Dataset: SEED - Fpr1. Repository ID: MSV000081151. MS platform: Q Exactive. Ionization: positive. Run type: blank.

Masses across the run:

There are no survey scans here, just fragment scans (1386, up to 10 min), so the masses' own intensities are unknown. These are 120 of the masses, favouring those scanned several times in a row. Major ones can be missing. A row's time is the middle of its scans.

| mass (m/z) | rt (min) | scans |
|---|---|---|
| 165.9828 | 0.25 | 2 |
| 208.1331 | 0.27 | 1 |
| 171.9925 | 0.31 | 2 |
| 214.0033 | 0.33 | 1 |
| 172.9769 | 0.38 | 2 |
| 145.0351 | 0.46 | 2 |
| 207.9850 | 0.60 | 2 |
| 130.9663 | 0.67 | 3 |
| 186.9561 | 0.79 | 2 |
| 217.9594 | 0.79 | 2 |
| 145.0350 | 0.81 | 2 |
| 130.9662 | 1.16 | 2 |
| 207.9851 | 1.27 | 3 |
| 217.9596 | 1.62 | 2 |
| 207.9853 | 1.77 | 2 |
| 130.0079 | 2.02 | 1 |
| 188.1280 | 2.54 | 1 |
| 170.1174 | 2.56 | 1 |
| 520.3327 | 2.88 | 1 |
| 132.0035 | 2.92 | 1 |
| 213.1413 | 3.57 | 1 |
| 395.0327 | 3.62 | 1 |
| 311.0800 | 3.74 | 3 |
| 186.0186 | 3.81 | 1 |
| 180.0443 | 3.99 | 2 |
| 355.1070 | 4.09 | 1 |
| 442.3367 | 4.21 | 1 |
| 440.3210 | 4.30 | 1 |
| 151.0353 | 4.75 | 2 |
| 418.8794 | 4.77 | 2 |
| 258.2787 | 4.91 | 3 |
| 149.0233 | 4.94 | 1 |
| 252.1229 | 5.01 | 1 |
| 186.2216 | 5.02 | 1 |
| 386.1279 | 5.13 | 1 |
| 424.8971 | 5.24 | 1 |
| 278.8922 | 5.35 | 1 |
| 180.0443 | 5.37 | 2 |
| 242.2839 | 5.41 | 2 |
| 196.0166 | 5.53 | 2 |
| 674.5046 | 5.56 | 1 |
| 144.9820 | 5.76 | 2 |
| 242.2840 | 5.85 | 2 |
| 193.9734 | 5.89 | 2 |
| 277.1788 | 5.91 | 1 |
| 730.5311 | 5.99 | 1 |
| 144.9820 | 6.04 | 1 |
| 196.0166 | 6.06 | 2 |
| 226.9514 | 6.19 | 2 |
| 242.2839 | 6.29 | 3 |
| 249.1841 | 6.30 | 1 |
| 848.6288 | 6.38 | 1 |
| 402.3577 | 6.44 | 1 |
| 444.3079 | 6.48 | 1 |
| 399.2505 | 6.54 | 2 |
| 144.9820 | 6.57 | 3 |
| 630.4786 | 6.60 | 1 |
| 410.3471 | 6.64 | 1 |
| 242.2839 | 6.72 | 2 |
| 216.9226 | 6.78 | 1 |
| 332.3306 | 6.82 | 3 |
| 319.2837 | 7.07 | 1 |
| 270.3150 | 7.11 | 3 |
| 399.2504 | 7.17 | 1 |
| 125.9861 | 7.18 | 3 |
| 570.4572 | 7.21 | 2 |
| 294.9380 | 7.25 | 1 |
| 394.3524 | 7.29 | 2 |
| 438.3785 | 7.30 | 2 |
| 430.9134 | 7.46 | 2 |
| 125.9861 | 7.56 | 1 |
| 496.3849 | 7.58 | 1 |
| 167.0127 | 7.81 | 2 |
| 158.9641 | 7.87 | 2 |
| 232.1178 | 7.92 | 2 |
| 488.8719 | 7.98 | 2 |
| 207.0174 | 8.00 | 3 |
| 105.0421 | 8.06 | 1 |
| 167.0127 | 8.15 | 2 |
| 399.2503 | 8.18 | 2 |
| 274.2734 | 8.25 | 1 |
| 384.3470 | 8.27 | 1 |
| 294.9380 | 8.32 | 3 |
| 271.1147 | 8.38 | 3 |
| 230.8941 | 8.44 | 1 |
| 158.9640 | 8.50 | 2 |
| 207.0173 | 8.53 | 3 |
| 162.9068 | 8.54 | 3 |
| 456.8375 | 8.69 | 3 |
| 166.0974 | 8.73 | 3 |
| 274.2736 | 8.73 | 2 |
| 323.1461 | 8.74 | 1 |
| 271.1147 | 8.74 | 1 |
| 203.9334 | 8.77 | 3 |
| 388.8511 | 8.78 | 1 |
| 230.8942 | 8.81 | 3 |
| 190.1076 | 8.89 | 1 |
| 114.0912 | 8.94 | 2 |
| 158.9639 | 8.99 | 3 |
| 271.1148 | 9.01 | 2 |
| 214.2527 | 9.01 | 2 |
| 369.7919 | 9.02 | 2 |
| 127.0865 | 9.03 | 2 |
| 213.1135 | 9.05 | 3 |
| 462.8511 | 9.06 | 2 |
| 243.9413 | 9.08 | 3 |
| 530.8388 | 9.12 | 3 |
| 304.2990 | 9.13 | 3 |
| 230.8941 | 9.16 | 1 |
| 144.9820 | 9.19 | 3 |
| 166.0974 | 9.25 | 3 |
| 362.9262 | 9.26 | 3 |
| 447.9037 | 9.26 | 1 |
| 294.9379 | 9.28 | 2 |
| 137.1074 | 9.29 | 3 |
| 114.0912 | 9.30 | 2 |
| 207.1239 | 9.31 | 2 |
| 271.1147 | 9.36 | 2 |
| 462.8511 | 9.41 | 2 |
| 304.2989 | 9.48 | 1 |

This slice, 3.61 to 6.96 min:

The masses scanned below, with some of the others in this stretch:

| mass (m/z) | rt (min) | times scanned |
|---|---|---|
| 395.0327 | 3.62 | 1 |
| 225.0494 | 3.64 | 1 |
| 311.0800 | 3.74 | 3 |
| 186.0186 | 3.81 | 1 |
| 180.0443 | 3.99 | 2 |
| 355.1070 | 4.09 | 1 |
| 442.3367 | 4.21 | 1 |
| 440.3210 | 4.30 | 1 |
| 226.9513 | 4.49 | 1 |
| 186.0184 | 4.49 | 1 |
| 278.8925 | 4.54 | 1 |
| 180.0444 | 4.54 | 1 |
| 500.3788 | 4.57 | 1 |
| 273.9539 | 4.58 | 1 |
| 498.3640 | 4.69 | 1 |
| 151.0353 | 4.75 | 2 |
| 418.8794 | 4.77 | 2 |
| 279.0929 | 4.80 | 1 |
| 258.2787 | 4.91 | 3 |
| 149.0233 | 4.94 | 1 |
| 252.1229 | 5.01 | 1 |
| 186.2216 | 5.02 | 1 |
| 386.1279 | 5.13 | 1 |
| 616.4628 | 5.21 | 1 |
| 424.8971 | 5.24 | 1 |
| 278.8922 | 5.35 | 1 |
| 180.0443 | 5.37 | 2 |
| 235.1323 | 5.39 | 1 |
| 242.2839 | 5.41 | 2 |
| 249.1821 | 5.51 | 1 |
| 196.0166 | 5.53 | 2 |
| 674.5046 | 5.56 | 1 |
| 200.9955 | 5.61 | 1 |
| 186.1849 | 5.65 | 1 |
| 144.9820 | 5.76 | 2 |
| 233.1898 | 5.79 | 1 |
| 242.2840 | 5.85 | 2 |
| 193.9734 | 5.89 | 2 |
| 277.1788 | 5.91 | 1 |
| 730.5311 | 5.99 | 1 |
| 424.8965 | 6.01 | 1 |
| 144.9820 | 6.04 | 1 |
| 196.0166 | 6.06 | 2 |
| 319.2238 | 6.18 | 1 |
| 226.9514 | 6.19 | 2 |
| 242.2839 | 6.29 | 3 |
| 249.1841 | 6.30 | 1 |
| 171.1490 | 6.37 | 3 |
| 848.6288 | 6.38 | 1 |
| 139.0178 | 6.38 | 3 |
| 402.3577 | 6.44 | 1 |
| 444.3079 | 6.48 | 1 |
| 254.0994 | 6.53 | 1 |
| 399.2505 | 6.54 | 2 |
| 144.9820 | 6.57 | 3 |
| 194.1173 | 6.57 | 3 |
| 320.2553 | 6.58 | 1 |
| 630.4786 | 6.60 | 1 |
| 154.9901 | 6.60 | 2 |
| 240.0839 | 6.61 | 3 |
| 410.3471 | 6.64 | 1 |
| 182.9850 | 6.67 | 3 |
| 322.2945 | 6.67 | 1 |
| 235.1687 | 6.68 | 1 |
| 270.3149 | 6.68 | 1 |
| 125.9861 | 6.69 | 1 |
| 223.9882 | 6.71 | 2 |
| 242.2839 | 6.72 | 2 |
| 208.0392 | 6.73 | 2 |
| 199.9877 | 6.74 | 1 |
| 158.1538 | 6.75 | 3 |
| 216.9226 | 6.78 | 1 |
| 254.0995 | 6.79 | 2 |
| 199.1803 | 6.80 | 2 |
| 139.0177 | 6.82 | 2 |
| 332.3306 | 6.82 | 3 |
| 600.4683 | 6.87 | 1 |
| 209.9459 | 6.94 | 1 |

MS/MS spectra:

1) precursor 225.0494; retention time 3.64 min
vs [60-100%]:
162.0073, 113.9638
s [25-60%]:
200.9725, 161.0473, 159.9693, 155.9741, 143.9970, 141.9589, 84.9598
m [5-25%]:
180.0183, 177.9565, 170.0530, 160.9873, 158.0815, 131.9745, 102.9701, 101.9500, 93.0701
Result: Not annotated.

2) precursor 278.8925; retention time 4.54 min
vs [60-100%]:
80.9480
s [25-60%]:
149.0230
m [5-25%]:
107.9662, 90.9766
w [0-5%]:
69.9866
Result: Likely inorganic or metal-containing ion. A better scan would help confirm this.

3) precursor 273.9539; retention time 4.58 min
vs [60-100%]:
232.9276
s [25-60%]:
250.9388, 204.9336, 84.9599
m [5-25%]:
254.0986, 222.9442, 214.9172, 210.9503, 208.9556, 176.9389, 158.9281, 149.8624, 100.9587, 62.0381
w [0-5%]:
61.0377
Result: Likely inorganic or metal-containing ion.

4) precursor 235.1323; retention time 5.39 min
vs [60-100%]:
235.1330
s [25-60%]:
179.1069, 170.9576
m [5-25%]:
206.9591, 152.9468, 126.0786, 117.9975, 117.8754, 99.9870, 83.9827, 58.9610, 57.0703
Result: Best ion formula, uncertain: C14H19O3+.

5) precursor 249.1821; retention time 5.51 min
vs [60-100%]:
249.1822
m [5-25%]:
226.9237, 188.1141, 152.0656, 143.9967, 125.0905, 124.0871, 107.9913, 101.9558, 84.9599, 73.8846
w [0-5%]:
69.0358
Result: The ion is C14H26NaO2+. Another ion of the same compound would help confirm this.

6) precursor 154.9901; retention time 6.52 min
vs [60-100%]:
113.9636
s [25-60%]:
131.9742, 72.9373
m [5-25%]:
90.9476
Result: Likely inorganic or metal-containing ion.

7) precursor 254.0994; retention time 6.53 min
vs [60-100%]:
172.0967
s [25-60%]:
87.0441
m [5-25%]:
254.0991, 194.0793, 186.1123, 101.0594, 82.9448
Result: Tentatively 2-[acetyl(2-acetyloxyethyl)amino]ethyl acetate, CC(=O)OCCN(CCOC(C)=O)C(C)=O (C10H17NO5, [M+Na]+). Class: Carboxylic acids and derivatives.
Peak formulas, by exact mass:
  87.0441 = C4H7O2+
  101.0594 = C5H9O2+
  172.0967 = C8H14NO3+ (C2H3NaO2 lost)
  186.1123 = C9H16NO3+ (CHNaO2 lost)
  194.0793 = C8H13NNaO3+ (C2H4O2 lost)
  254.0991 = C10H17NNaO5+ precursor
Candidates for C10H17NO5 [M+Na]+, with the chance of each:
  2-[acetyl(2-acetyloxyethyl)amino]ethyl acetate, CC(=O)OCCN(CCOC(C)=O)C(C)=O: 0.65
  none of these: 0.35

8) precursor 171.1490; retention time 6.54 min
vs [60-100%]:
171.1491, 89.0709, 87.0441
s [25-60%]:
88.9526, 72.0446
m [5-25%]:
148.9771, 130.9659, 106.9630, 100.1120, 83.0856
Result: C9H19N2O+; most likely C9H18N2O as [M+H]+. No structure assigned.

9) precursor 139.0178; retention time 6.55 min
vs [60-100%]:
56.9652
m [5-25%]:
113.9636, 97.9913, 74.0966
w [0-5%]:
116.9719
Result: Likely inorganic or metal-containing ion.

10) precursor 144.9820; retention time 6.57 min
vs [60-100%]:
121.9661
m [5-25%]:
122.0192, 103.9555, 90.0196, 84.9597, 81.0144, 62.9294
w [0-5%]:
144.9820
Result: Likely inorganic or metal-containing ion.

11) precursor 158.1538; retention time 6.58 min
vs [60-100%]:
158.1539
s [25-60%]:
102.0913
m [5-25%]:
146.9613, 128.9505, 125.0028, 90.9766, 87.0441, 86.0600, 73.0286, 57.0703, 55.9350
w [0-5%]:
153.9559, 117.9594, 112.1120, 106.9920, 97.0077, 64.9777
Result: Best ion formula, uncertain: C9H20NO+.

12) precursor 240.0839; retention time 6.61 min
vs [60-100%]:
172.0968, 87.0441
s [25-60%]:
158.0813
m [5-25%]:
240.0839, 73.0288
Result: Best ion formula, uncertain: C9H15NNaO5+. Another ion of the same compound would help confirm this.
Peak formulas, by exact mass:
  73.0288 = C3H5O2+
  87.0441 = C4H7O2+
  158.0813 = C7H12NO3+ (C2H3NaO2 lost)
  172.0968 = C8H14NO3+ (CHNaO2 lost)
  240.0839 = C9H15NNaO5+ precursor

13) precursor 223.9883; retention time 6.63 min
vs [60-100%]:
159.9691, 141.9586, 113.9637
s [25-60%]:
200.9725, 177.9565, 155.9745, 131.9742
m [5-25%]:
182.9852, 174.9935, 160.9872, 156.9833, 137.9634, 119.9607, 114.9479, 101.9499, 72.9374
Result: Likely inorganic or metal-containing ion.

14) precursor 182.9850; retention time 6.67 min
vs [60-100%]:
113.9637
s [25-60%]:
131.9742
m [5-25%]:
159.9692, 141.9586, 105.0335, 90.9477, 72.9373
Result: Likely inorganic or metal-containing ion.

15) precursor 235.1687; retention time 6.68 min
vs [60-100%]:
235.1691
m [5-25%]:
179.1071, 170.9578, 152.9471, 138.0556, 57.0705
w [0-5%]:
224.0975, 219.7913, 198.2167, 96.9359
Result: The ion is C15H23O2+. A better scan would help confirm this.

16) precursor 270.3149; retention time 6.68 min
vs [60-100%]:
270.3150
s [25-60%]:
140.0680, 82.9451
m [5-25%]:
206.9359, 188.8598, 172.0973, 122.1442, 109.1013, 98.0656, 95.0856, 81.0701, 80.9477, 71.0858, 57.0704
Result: Best ion formula, uncertain: C18H40N+. The call may need more than this one scan.

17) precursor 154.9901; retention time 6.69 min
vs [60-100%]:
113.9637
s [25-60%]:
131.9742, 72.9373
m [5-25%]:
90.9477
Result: Likely inorganic or metal-containing ion.

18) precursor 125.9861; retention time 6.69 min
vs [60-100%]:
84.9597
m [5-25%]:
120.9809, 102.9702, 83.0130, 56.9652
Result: Probably not a sample metabolite as such: calcium adduct ion, CaC3H4NO2+.

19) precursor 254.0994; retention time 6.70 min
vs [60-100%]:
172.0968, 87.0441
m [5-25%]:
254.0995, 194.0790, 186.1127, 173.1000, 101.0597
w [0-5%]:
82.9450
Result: Tentatively 2-[acetyl(2-acetyloxyethyl)amino]ethyl acetate, CC(=O)OCCN(CCOC(C)=O)C(C)=O (C10H17NO5, [M+Na]+). Class: Carboxylic acids and derivatives.
Peak formulas, by exact mass:
  87.0441 = C4H7O2+
  101.0597 = C5H9O2+
  172.0968 = C8H14NO3+ (C2H3NaO2 lost)
  186.1127 = C9H16NO3+ (CHNaO2 lost)
  194.0790 = C8H13NNaO3+ (C2H4O2 lost)
  254.0995 = C10H17NNaO5+ precursor
Candidates for C10H17NO5 [M+Na]+, with the chance of each:
  2-[acetyl(2-acetyloxyethyl)amino]ethyl acetate, CC(=O)OCCN(CCOC(C)=O)C(C)=O: 0.65
  none of these: 0.35

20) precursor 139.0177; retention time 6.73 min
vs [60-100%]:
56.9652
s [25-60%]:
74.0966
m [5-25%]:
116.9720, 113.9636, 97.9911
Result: Likely inorganic or metal-containing ion.

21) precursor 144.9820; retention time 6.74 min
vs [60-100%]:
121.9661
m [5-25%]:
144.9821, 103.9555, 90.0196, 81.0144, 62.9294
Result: Likely inorganic or metal-containing ion.

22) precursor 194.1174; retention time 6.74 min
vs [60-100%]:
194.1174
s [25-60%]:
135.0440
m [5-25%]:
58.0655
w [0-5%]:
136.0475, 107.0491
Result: Tentatively (4-carboxyphenyl)methyl-trimethylazanium, C[N+](C)(C)Cc1ccc(C(=O)O)cc1 (C11H16NO2, [M]+).
Peak formulas, by exact mass:
  58.0655 = C3H8N+
  107.0491 = C7H7O+ (C4H9NO lost)
  135.0440 = C8H7O2+ (C3H9N lost)
  194.1174 = C11H16NO2+ precursor
Candidates for C11H16NO2 [M]+, with the chance of each:
  (4-carboxyphenyl)methyl-trimethylazanium, C[N+](C)(C)Cc1ccc(C(=O)O)cc1: 0.58
  (3-carboxyphenyl)methyl-trimethylazanium, C[N+](C)(C)Cc1cccc(C(=O)O)c1: 0.06
  none of these: 0.36

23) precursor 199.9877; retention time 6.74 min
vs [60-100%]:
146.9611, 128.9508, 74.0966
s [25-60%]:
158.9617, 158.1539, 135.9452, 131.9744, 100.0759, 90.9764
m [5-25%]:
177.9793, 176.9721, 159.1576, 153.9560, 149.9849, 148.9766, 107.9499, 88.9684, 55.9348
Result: Likely inorganic or metal-containing ion.

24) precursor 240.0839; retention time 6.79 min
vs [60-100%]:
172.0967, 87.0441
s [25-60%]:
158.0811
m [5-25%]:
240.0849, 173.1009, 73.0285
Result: Best ion formula, uncertain: C9H15NNaO5+. Another ion of the same compound would help confirm this.
Peak formulas, by exact mass:
  73.0285 = C3H5O2+
  87.0441 = C4H7O2+
  158.0811 = C7H12NO3+ (C2H3NaO2 lost)
  172.0967 = C8H14NO3+ (CHNaO2 lost)
  240.0849 = C9H15NNaO5+ precursor

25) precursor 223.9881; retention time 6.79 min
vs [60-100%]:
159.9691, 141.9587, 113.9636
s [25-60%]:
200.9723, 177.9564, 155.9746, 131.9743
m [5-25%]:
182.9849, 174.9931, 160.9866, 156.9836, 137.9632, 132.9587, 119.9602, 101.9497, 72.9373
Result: Likely inorganic or metal-containing ion.

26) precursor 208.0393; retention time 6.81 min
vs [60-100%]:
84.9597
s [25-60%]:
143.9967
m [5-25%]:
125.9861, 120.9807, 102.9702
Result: Probably not a sample metabolite as such: calcium adduct ion, CaC7H10N3O2+.

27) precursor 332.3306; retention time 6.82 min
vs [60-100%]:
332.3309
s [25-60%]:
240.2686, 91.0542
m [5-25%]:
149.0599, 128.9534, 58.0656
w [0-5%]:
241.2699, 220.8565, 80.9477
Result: Likely Benzyl-dimethyl-tetradecylammonium, CCCCCCCCCCCCCC[N+](C)(C)Cc1ccccc1 or a close isomer (C23H42N, [M]+).
Peak formulas, by exact mass:
  58.0656 = C3H8N+
  91.0542 = C7H7+
  240.2686 = C16H34N+ (C7H8 lost)
  332.3309 = C23H42N+ precursor

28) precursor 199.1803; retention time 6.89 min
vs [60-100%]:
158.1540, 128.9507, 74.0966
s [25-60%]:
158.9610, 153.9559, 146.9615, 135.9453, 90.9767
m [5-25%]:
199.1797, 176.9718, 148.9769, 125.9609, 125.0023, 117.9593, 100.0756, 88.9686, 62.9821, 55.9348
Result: Best ion formula, uncertain: C11H23N2O+. Some main peaks are unassigned, so the spectrum may be mixed.

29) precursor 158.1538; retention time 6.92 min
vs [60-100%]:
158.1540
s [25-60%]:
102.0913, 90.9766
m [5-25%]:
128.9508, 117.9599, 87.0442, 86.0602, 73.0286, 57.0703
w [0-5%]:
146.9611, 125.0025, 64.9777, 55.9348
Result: Best ion formula, uncertain: C9H20NO+.

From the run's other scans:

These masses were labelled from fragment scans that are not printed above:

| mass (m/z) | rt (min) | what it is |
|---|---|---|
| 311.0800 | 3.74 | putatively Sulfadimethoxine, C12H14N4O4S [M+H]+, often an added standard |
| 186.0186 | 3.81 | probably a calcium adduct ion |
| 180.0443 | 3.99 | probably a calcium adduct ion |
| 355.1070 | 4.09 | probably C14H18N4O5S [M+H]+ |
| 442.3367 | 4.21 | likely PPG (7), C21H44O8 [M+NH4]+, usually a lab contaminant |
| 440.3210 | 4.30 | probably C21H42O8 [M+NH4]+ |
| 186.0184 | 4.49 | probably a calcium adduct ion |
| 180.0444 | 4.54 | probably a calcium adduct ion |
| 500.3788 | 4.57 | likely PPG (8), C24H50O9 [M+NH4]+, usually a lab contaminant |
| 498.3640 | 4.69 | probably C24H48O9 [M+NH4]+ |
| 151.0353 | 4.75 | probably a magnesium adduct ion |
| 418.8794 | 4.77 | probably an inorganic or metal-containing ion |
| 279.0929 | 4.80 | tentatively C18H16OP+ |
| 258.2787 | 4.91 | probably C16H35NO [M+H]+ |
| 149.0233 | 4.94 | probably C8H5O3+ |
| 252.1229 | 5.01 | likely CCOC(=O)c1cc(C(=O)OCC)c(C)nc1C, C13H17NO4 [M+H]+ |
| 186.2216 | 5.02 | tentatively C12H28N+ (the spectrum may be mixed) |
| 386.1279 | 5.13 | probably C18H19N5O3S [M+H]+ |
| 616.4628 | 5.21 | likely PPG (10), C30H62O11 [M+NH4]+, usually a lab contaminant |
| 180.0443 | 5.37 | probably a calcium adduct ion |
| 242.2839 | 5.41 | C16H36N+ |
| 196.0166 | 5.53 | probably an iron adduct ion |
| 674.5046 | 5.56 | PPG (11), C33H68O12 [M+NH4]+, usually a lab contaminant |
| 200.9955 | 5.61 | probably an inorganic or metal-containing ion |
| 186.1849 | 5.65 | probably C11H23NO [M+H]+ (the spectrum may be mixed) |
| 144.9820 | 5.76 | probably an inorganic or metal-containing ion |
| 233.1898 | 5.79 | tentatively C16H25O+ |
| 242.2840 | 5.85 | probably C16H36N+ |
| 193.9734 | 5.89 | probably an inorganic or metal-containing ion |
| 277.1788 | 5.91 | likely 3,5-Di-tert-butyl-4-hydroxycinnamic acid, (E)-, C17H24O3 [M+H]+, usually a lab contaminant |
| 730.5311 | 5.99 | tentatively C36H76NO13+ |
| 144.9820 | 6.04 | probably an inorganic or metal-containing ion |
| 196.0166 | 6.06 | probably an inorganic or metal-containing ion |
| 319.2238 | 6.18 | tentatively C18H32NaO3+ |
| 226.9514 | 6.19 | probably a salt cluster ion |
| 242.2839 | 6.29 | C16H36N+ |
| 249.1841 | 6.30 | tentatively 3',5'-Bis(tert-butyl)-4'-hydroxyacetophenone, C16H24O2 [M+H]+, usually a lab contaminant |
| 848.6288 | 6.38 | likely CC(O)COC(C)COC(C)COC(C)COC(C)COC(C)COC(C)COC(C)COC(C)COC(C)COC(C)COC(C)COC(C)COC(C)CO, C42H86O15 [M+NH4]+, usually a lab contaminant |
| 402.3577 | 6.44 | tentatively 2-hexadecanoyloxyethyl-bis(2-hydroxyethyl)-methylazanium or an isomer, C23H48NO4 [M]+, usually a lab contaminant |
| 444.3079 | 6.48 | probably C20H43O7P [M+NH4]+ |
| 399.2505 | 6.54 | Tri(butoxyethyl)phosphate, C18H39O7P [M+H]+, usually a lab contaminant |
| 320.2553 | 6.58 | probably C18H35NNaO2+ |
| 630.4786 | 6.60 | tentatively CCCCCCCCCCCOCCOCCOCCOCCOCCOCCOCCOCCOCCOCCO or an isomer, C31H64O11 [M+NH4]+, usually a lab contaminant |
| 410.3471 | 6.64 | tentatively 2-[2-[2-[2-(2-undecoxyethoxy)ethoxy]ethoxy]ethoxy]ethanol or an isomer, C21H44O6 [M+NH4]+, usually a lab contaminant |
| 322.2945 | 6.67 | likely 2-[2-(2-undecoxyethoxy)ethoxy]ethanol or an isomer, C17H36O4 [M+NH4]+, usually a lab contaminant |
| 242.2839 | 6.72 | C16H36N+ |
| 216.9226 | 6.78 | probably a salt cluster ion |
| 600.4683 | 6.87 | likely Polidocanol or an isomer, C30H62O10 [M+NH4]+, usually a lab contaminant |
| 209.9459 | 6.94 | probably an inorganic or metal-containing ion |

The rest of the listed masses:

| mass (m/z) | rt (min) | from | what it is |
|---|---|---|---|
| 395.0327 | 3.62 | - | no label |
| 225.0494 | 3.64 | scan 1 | no label |
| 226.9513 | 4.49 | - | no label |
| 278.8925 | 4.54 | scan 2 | probably an inorganic or metal-containing ion |
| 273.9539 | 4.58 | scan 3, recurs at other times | probably an inorganic or metal-containing ion (perhaps background, or a peak's tail) |
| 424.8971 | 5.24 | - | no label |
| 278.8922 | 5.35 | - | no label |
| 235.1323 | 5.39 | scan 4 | tentatively C14H19O3+ |
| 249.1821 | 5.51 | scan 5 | probably C14H26NaO2+ |
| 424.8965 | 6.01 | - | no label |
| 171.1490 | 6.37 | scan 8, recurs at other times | probably C9H18N2O [M+H]+ (perhaps background, or a peak's tail) |
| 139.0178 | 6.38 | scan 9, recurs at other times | probably an inorganic or metal-containing ion (perhaps background, or a peak's tail) |
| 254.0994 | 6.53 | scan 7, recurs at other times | tentatively 2-[acetyl(2-acetyloxyethyl)amino]ethyl acetate, C10H17NO5 [M+Na]+, usually a lab contaminant (perhaps background, or a peak's tail) |
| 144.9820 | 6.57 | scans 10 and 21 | probably an inorganic or metal-containing ion |
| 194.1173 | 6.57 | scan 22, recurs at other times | tentatively (4-carboxyphenyl)methyl-trimethylazanium, C11H16NO2 [M]+, usually a lab contaminant (perhaps background, or a peak's tail) |
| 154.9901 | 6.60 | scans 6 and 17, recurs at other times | probably an inorganic or metal-containing ion (perhaps background, or a peak's tail) |
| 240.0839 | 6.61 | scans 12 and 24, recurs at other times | tentatively C9H15NNaO5+ (perhaps background, or a peak's tail) |
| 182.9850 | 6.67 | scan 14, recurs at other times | probably an inorganic or metal-containing ion (perhaps background, or a peak's tail) |
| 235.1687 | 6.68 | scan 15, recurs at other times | probably C15H23O2+ (perhaps background, or a peak's tail) |
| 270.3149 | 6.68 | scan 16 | tentatively C18H40N+ |
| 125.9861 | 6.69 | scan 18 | probably a calcium adduct ion |
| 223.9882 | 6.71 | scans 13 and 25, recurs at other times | probably an inorganic or metal-containing ion (perhaps background, or a peak's tail) |
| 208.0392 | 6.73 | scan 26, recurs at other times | probably a calcium adduct ion (perhaps background, or a peak's tail) |
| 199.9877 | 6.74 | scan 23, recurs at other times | probably an inorganic or metal-containing ion (perhaps background, or a peak's tail) |
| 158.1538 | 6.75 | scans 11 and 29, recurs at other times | tentatively C9H20NO+ (perhaps background, or a peak's tail) |
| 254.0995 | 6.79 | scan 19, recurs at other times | tentatively 2-[acetyl(2-acetyloxyethyl)amino]ethyl acetate, C10H17NO5 [M+Na]+, usually a lab contaminant (perhaps background, or a peak's tail) |
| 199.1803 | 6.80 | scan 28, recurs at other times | tentatively C11H23N2O+ (the spectrum may be mixed) (perhaps background, or a peak's tail) |
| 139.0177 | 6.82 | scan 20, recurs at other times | probably an inorganic or metal-containing ion (perhaps background, or a peak's tail) |
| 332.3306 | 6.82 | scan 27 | likely Benzyl-dimethyl-tetradecylammonium or an isomer, C23H42N [M]+, usually a lab contaminant |